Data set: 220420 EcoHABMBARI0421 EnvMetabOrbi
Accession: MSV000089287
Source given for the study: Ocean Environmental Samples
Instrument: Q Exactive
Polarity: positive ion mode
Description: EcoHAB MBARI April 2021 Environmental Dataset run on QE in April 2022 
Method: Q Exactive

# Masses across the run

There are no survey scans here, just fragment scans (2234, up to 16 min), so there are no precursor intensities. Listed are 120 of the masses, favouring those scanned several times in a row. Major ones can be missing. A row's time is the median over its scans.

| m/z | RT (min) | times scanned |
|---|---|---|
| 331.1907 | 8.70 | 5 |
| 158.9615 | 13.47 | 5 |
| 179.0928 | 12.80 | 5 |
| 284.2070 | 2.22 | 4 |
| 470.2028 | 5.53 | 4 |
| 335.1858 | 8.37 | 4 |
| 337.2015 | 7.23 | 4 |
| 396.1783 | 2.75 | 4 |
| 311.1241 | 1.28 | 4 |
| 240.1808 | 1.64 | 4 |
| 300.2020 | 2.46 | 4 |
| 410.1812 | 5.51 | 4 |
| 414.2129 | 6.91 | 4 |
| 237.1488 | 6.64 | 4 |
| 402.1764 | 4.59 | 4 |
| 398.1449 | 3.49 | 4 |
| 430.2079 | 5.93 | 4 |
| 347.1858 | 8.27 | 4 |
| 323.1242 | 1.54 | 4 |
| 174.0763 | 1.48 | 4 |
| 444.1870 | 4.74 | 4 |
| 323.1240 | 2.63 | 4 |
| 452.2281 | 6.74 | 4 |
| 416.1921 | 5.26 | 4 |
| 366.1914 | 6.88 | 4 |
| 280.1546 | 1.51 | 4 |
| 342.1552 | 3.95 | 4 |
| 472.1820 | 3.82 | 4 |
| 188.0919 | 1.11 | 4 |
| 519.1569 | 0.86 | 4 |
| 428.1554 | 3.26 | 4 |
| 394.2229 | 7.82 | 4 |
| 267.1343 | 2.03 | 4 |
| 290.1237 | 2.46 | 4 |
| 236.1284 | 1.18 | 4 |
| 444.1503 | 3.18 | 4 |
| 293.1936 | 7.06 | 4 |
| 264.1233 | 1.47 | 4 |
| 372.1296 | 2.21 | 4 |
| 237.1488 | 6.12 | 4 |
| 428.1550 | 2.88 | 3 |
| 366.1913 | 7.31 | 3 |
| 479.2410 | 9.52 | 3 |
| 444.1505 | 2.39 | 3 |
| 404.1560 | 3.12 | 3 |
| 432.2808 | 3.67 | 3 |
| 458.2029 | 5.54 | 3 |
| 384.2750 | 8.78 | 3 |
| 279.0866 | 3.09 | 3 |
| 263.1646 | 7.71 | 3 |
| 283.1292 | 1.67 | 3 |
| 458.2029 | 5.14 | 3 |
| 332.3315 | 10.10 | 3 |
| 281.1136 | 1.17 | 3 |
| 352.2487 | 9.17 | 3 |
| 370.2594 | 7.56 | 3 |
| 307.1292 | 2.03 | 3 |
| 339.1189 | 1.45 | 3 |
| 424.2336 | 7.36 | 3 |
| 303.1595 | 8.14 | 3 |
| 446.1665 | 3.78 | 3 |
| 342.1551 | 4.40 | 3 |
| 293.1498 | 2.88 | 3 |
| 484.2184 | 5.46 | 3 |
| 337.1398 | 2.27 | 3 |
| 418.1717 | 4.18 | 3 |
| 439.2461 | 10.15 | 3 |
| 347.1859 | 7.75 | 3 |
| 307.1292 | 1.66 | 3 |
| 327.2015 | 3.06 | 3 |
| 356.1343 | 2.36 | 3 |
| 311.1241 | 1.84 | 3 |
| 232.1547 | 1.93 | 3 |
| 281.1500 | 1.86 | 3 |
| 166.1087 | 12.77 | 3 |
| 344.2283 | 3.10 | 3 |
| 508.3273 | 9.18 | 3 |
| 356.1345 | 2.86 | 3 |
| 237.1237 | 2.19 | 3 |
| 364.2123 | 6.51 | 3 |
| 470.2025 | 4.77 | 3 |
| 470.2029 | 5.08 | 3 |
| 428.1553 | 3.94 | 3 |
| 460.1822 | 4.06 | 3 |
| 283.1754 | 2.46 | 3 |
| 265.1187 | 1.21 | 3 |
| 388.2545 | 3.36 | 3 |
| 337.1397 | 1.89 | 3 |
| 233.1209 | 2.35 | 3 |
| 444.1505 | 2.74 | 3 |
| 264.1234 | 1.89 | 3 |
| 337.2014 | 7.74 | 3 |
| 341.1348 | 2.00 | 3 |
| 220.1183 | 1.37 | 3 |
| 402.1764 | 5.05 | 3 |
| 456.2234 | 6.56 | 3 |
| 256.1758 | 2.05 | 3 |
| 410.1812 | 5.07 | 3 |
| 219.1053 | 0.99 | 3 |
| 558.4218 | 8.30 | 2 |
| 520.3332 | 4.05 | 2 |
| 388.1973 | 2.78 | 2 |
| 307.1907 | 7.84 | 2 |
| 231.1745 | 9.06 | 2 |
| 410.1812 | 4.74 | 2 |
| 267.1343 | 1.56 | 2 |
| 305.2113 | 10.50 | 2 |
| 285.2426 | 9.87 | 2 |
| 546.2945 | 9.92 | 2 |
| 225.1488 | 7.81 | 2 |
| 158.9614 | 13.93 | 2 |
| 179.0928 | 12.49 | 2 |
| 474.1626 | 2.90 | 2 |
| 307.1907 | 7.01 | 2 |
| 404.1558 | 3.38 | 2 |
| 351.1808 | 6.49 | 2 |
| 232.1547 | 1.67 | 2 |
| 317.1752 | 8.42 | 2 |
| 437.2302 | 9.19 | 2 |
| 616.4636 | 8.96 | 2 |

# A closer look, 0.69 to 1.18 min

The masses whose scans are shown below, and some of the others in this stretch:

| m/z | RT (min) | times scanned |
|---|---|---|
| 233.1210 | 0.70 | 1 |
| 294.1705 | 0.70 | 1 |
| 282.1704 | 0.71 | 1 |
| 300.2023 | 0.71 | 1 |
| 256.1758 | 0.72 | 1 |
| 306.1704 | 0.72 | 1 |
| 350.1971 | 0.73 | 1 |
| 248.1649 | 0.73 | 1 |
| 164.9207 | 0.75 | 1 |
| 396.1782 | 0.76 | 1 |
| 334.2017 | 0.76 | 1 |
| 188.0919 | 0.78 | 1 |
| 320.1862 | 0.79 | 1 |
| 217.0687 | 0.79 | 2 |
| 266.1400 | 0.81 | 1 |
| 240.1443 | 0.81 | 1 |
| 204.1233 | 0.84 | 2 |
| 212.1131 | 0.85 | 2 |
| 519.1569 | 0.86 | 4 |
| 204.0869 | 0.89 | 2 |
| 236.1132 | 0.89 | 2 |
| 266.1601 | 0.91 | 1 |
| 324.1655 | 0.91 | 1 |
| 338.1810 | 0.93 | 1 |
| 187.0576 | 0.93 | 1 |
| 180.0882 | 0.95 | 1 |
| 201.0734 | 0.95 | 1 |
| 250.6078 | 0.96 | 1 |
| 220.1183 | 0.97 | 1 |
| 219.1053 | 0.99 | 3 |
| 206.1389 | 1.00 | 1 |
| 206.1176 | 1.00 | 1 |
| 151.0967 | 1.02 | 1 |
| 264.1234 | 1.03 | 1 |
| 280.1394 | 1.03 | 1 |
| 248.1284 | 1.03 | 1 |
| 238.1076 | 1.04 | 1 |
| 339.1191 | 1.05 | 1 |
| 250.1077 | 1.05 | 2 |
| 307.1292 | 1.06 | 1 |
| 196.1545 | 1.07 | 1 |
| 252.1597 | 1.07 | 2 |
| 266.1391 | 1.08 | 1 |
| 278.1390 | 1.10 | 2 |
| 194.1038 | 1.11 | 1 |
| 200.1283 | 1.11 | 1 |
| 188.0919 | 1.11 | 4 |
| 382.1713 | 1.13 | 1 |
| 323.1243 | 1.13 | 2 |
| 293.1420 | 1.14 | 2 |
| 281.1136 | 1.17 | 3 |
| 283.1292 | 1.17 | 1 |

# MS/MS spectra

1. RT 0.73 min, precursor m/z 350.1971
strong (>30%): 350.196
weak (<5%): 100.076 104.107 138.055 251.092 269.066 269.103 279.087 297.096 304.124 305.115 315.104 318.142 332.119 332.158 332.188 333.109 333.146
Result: By mass alone: 138.055 C7H8NO2+, 104.107 C5H14NO+, 100.076 C5H10NO+.

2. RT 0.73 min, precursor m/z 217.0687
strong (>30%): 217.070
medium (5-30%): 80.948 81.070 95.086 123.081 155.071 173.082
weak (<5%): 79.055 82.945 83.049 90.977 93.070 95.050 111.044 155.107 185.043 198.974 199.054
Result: Ion formula probably C7H14NaO6+.

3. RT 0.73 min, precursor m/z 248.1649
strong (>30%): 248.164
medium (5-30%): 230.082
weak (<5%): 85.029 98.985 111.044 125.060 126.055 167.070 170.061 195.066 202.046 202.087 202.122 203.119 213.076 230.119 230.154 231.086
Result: Ion formula probably C15H22NO2+.

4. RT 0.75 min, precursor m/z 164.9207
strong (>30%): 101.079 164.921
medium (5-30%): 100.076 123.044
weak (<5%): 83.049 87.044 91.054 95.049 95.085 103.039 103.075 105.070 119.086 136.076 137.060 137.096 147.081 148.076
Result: No confident match or formula.

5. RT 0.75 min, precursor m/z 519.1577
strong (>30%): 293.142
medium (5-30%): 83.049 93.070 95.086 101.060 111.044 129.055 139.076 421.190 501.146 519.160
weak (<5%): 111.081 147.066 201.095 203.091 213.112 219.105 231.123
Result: By mass alone: 139.076 C8H11O2+, 129.055 C6H9O3+, 111.044 C6H7O2+, 101.060 C5H9O2+, 95.086 C7H11+, 93.070 C7H9+, 83.049 C5H7O+. Tentative formulas, best first: C28H27N2O6S+, score 0.20.

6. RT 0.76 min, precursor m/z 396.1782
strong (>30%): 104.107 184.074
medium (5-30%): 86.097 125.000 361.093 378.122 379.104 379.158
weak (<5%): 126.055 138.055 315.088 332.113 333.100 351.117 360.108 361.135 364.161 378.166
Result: A weak lead: LPC 8:2;O, C16H30NO8P, [M+H]+.
Peaks: 86.097 C5H12N+; 104.107 C5H14NO+; 125.000 C2H6O4P+; 184.074 C5H15NO4P+

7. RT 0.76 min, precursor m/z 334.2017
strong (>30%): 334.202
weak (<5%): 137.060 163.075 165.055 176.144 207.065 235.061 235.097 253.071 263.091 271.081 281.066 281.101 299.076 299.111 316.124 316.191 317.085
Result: C19H28NO4+; most likely C19H27NO4 as [M+H]+. No structure assigned.
Peaks: 137.060 C8H9O2+; 163.075 C10H11O2+; 165.055 C9H9O3+; 176.144 C12H18N+; 207.065 C11H11O4+; 235.097 C13H15O4+ loss of C6H13N; 316.191 C19H26NO3+ loss of H2O; 334.202 C19H28NO4+ precursor

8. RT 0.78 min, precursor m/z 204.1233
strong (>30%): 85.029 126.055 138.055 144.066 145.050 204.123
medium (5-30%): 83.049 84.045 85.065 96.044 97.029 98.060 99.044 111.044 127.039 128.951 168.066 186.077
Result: Ion formula C9H18NO4+; adduct and structure open.
Possible structures for C9H19NO5 [M+H-H2O]+ (probability): 0.06 3,4,5,6-tetrahydroxy-2-(propan-2-ylamino)hexanal, CC(C)NC(C=O)C(O)C(O)C(O)CO; 0.06 6-(hydroxymethyl)-3-(propan-2-ylamino)oxane-2,4,5-triol, CC(C)NC1C(O)OC(CO)C(O)C1O; 0.88 none of these
Peaks: 83.049 C5H7O+; 84.045 C4H6NO+; 85.029 C4H5O2+; 85.065 C5H9O+; 96.044 C5H6NO+; 97.029 C5H5O2+; 98.060 C5H8NO+; 99.044 C5H7O2+; 111.044 C6H7O2+; 126.055 C6H8NO2+; 127.039 C6H7O3+; 138.055 C7H8NO2+; 144.066 C6H10NO3+ loss of C3H8O; 145.050 C6H9O4+ loss of C3H9N; 204.123 C9H18NO4+ precursor

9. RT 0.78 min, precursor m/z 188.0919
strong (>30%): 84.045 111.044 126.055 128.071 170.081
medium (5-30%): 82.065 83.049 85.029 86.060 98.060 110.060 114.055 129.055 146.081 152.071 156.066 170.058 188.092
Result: Ion formula C8H14NO4+; adduct and structure open. Class: Organooxygen compounds.
Peaks: 82.065 C5H8N+; 83.049 C5H7O+; 84.045 C4H6NO+; 85.029 C4H5O2+; 86.060 C4H8NO+; 98.060 C5H8NO+ loss of C3H6O3; 110.060 C6H8NO+ loss of C2H6O3; 111.044 C6H7O2+ loss of C2H7NO2; 114.055 C5H8NO2+ loss of C3H6O2; 126.055 C6H8NO2+ loss of C2H6O2; 128.071 C6H10NO2+ loss of C2H4O2; 129.055 C6H9O3+ loss of C2H5NO; 146.081 C6H12NO3+ loss of C2H2O; 152.071 C8H10NO2+ loss of 2 H2O; 156.066 C7H10NO3+ loss of CH4O; 170.081 C8H12NO3+ loss of H2O; 188.092 C8H14NO4+ precursor

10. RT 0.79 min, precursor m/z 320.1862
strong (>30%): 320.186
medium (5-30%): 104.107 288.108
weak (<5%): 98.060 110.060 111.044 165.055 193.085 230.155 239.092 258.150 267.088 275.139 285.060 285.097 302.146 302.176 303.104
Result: Ion formula probably C18H26NO4+.
Peaks: 98.060 C5H8NO+; 104.107 C5H14NO+; 110.060 C6H8NO+; 111.044 C6H7O2+; 165.055 C9H9O3+; 230.155 C15H20NO+ loss of C3H6O3; 258.150 C16H20NO2+ loss of C2H6O2; 302.176 C18H24NO3+ loss of H2O; 320.186 C18H26NO4+ precursor

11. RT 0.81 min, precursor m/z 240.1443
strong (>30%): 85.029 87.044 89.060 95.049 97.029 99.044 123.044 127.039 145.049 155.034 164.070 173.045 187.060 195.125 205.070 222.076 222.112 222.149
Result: Ion formula probably C9H22NO6+. This spectrum alone may not be enough to confirm it.
Peaks: 85.029 C4H5O2+; 87.044 C4H7O2+; 89.060 C4H9O2+; 95.049 C6H7O+; 97.029 C5H5O2+; 99.044 C5H7O2+; 123.044 C7H7O2+; 127.039 C6H7O3+; 145.049 C6H9O4+

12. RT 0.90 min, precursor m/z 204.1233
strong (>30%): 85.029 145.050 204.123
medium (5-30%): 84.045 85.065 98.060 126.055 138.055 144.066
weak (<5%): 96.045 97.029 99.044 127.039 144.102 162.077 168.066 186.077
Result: Tentatively Acetylcarnitine, CC(=O)OC(CC(=O)O)C[N+](C)(C)C or a related isomer (C9H18NO4, [M]+). Class: Fatty Acyls.
Peaks: 84.045 C4H6NO+; 85.029 C4H5O2+; 85.065 C5H9O+; 98.060 C5H8NO+; 126.055 C6H8NO2+; 138.055 C7H8NO2+; 144.066 C6H10NO3+ loss of C3H8O; 144.102 C7H14NO2+ loss of C2H4O2; 145.050 C6H9O4+ loss of C3H9N; 204.123 C9H18NO4+ precursor

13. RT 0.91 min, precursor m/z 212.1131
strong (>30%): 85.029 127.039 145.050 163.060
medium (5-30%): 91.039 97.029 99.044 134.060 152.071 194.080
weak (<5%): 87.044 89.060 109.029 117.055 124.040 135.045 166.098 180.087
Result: Tentatively Methyl beta-galactoside, COC1OC(CO)C(O)C(O)C1O or a related isomer (C7H14O6, [M+NH4]+). Class: Organooxygen compounds.
Peaks: 85.029 C4H5O2+; 89.060 C4H9O2+; 91.039 C3H7O3+; 97.029 C5H5O2+; 99.044 C5H7O2+; 109.029 C6H5O2+; 127.039 C6H7O3+; 145.050 C6H9O4+; 163.060 C6H11O5+; 180.087 C6H14NO5+ loss of CH4O

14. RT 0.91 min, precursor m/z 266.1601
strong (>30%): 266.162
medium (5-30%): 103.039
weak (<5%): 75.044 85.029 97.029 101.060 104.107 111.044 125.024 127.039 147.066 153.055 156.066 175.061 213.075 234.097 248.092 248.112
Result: Ion formula probably C11H24NO6+.
Peaks: 75.044 C3H7O2+; 85.029 C4H5O2+; 97.029 C5H5O2+; 101.060 C5H9O2+; 103.039 C4H7O3+; 104.107 C5H14NO+; 111.044 C6H7O2+; 125.024 C6H5O3+; 127.039 C6H7O3+; 147.066 C6H11O4+; 153.055 C8H9O3+; 266.162 C11H24NO6+ precursor

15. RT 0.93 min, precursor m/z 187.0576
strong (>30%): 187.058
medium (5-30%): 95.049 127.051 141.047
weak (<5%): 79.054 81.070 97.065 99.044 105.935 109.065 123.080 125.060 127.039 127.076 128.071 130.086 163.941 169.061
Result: Ion formula probably C6H12NaO5+. A better scan would help confirm this.

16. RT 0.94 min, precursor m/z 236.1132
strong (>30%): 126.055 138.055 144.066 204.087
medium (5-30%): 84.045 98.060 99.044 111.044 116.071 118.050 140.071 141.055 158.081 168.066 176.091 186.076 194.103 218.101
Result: Likely Methyl 2-acetamido-2-deoxy-glucopyranoside, COC1OC(CO)C(O)C(O)C1NC(C)=O or a close isomer (C9H17NO6, [M+H]+). Class: Organooxygen compounds.
Peaks: 84.045 C4H6NO+; 98.060 C5H8NO+; 99.044 C5H7O2+; 111.044 C6H7O2+; 116.071 C5H10NO2+; 118.050 C4H8NO3+; 126.055 C6H8NO2+; 138.055 C7H8NO2+; 140.071 C7H10NO2+; 141.055 C7H9O3+; 144.066 C6H10NO3+ loss of C3H8O3; 158.081 C7H12NO3+ loss of C2H6O3; 168.066 C8H10NO3+; 176.091 C7H14NO4+ loss of C2H4O2; 186.076 C8H12NO4+; 194.103 C7H16NO5+ loss of C2H2O; 204.087 C8H14NO5+ loss of CH4O

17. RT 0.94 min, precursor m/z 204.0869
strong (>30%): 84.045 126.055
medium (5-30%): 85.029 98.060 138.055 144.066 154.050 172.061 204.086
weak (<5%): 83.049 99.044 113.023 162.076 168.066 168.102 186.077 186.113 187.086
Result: Ion formula C8H14NO5+; adduct and structure open. Possibly formed in the source.
Peaks: 84.045 C4H6NO+; 85.029 C4H5O2+; 98.060 C5H8NO+; 113.023 C5H5O3+ loss of C3H9NO2; 126.055 C6H8NO2+ loss of C2H6O3; 138.055 C7H8NO2+; 144.066 C6H10NO3+ loss of C2H4O2; 154.050 C7H8NO3+; 168.066 C8H10NO3+ loss of 2 H2O; 172.061 C7H10NO4+ loss of CH4O; 186.077 C8H12NO4+ loss of H2O; 204.086 C8H14NO5+ precursor

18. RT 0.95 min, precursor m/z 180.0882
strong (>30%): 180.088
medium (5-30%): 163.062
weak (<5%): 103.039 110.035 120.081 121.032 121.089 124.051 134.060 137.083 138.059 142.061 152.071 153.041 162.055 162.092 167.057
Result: C7H10N5O+; most likely C7H9N5O as [M+H]+. No structure assigned.

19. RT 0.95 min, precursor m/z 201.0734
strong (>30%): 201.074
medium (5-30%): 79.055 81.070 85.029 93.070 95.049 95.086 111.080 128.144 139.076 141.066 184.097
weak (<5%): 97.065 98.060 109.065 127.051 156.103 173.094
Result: By mass alone: 141.066 C6H9N2O2+, 127.051 C5H7N2O2+, 98.060 C5H8NO+.

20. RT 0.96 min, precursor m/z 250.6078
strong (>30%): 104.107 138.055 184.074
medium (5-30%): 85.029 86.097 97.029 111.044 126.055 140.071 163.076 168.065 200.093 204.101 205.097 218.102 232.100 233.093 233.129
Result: Unknown.

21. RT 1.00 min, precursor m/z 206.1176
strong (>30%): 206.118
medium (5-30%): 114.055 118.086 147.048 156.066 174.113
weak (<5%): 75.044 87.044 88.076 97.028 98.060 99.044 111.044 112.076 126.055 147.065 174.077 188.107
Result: Ion formula probably C12H16NO2+.
Peaks: 75.044 C3H7O2+; 87.044 C4H7O2+; 88.076 C4H10NO+; 97.028 C5H5O2+; 98.060 C5H8NO+; 99.044 C5H7O2+; 111.044 C6H7O2+ loss of C6H9N; 112.076 C6H10NO+ loss of C6H6O; 114.055 C5H8NO2+ loss of C7H8; 118.086 C5H12NO2+ loss of C7H4; 126.055 C6H8NO2+ loss of C6H8; 188.107 C12H14NO+ loss of H2O; 206.118 C12H16NO2+ precursor

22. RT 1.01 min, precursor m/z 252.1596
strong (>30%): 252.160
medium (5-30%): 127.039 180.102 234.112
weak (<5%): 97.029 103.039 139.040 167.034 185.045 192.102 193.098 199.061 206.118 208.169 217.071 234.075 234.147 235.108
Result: Ion formula C14H22NO3+; adduct and structure open.
Peaks: 97.029 C5H5O2+; 103.039 C4H7O3+; 127.039 C6H7O3+; 139.040 C7H7O3+; 180.102 C10H14NO2+ loss of C4H8O; 192.102 C11H14NO2+ loss of C3H8O; 206.118 C12H16NO2+ loss of C2H6O; 208.169 C13H22NO+ loss of CO2; 252.160 C14H22NO3+ precursor

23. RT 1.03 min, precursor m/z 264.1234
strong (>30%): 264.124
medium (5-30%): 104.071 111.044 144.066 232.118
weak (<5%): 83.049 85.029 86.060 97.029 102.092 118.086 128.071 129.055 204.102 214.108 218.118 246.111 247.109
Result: Ion formula C14H18NO4+; adduct and structure open.
Peaks: 83.049 C5H7O+; 85.029 C4H5O2+; 86.060 C4H8NO+; 97.029 C5H5O2+; 102.092 C5H12NO+; 104.071 C4H10NO2+; 111.044 C6H7O2+; 118.086 C5H12NO2+; 128.071 C6H10NO2+; 129.055 C6H9O3+; 144.066 C6H10NO3+; 204.102 C12H14NO2+ loss of C2H4O2; 214.108 C10H16NO4+ loss of C4H2; 218.118 C13H16NO2+ loss of CH2O2; 264.124 C14H18NO4+ precursor

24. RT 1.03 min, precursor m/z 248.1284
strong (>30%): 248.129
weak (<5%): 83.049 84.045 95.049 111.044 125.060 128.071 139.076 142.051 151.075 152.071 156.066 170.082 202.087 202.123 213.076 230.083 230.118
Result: Ion formula C14H18NO3+; adduct and structure open.
Peaks: 83.049 C5H7O+; 84.045 C4H6NO+; 95.049 C6H7O+; 111.044 C6H7O2+; 125.060 C7H9O2+; 128.071 C6H10NO2+; 139.076 C8H11O2+; 142.051 C6H8NO3+; 151.075 C9H11O2+ loss of C5H7NO; 152.071 C8H10NO2+ loss of C6H8O; 156.066 C7H10NO3+ loss of C7H8; 170.082 C8H12NO3+ loss of C6H6; 202.087 C12H12NO2+ loss of C2H6O; 202.123 C13H16NO+ loss of CH2O2; 230.118 C14H16NO2+ loss of H2O; 248.129 C14H18NO3+ precursor

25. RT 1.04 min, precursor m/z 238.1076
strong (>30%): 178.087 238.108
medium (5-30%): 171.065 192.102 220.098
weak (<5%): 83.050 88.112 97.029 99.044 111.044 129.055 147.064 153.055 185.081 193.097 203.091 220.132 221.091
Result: C12H16NO4+; most likely C12H15NO4 as [M+H]+. No structure assigned.
Peaks: 83.050 C5H7O+; 97.029 C5H5O2+; 99.044 C5H7O2+; 111.044 C6H7O2+; 129.055 C6H9O3+; 153.055 C8H9O3+ loss of C4H7NO; 171.065 C8H11O4+ loss of C4H5N; 178.087 C10H12NO2+ loss of C2H4O2; 185.081 C9H13O4+ loss of C3H3N; 192.102 C11H14NO2+ loss of CH2O2; 220.098 C12H14NO3+ loss of H2O; 238.108 C12H16NO4+ precursor

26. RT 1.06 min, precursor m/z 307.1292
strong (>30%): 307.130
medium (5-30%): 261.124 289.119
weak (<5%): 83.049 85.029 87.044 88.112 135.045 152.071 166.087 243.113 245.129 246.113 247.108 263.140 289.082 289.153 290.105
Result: Ion formula C15H19N2O5+; adduct and structure open.
Peaks: 83.049 C5H7O+; 85.029 C4H5O2+; 87.044 C4H7O2+; 88.112 C5H14N+; 135.045 C8H7O2+; 152.071 C8H10NO2+; 166.087 C9H12NO2+; 243.113 C14H15N2O2+ loss of CH2O2 + H2O; 245.129 C14H17N2O2+ loss of CH2O3; 246.113 C14H16NO3+ loss of CH3NO2; 247.108 C13H15N2O3+ loss of C2H4O2; 261.124 C14H17N2O3+ loss of CH2O2; 263.140 C14H19N2O3+ loss of CO2; 289.119 C15H17N2O4+ loss of H2O; 307.130 C15H19N2O5+ precursor

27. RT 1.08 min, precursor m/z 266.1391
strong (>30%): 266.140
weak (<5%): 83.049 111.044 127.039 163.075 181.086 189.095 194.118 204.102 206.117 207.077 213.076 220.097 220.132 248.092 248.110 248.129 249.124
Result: Ion formula C14H20NO4+; adduct and structure open.
Peaks: 83.049 C5H7O+; 111.044 C6H7O2+; 127.039 C6H7O3+; 163.075 C10H11O2+; 181.086 C10H13O3+ loss of C4H7NO; 194.118 C11H16NO2+ loss of C3H4O2; 204.102 C12H14NO2+ loss of C2H6O2; 206.117 C12H16NO2+ loss of C2H4O2; 220.097 C12H14NO3+ loss of C2H6O; 248.129 C14H18NO3+ loss of H2O; 266.140 C14H20NO4+ precursor

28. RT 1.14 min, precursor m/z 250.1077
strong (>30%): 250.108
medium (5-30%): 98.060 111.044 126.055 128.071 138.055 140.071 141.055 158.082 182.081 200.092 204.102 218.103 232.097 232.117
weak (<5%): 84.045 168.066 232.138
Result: Ion formula C13H16NO4+; adduct and structure open.
Peaks: 84.045 C4H6NO+; 98.060 C5H8NO+; 111.044 C6H7O2+; 126.055 C6H8NO2+; 128.071 C6H10NO2+; 138.055 C7H8NO2+; 140.071 C7H10NO2+; 141.055 C7H9O3+; 158.082 C7H12NO3+ loss of C6H4O; 168.066 C8H10NO3+ loss of C5H6O; 182.081 C9H12NO3+ loss of C4H4O; 200.092 C9H14NO4+ loss of C4H2; 204.102 C12H14NO2+ loss of CH2O2; 232.097 C13H14NO3+ loss of H2O; 250.108 C13H16NO4+ precursor

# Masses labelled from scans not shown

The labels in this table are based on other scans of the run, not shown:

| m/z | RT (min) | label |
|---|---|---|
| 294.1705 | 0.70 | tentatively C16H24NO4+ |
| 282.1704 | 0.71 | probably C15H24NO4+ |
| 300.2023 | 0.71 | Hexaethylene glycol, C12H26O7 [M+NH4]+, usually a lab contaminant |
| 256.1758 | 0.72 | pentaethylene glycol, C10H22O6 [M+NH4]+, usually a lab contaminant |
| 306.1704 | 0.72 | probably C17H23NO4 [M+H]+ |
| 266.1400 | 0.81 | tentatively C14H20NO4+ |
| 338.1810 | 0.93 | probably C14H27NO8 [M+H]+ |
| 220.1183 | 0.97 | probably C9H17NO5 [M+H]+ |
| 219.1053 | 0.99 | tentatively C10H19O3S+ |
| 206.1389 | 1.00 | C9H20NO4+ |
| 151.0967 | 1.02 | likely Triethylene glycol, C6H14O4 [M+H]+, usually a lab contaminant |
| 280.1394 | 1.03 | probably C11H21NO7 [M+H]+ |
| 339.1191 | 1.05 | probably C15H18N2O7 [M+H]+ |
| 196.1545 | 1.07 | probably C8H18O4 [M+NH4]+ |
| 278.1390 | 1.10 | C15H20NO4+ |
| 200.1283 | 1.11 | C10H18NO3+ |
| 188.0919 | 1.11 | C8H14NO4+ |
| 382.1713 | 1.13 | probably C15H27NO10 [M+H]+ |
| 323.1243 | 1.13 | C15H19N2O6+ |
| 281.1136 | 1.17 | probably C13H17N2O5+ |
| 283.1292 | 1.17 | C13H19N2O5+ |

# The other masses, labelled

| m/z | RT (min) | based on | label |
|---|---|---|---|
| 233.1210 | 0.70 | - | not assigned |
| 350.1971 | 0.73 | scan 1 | not assigned |
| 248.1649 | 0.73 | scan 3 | tentatively C15H22NO2+ |
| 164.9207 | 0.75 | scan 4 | not assigned |
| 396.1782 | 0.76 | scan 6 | tentatively LPC 8:2;O, C16H30NO8P [M+H]+ |
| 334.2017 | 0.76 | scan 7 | probably C19H27NO4 [M+H]+ |
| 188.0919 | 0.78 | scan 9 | C8H14NO4+ |
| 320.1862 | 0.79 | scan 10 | tentatively C18H26NO4+ |
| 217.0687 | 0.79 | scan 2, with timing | probably [M+Na]+ of the molecule that gives 212.1131 (tentatively Methyl beta-galactoside or an isomer) |
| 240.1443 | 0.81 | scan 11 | tentatively C9H22NO6+ |
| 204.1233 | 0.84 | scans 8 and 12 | tentatively Acetylcarnitine or an isomer, C9H18NO4 [M]+ |
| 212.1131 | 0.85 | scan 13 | tentatively Methyl beta-galactoside or an isomer, C7H14O6 [M+NH4]+ |
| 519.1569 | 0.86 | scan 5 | not assigned |
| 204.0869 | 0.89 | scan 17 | C8H14NO5+ |
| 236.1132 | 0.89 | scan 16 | likely Methyl 2-acetamido-2-deoxy-glucopyranoside or an isomer, C9H17NO6 [M+H]+ |
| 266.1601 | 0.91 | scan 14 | tentatively C11H24NO6+ |
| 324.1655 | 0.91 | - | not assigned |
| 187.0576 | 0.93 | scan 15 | tentatively C6H12NaO5+ |
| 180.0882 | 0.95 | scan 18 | probably C7H9N5O [M+H]+ |
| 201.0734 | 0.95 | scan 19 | not assigned |
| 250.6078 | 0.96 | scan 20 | not assigned |
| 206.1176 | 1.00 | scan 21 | tentatively C12H16NO2+ |
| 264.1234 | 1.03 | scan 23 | C14H18NO4+ |
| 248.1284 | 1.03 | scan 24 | C14H18NO3+ |
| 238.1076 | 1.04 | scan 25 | probably C12H15NO4 [M+H]+ |
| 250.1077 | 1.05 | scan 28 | C13H16NO4+ |
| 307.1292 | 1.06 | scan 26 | C15H19N2O5+ |
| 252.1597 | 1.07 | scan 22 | C14H22NO3+ |
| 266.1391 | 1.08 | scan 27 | C14H20NO4+ |
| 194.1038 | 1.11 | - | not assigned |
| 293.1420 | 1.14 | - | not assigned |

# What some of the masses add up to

- At 0.85 min, 2 masses probably come from one molecule, tentatively Methyl beta-galactoside or an isomer (C7H14O6): 212.1131 [M+NH4]+ and 217.0687 [M+Na]+.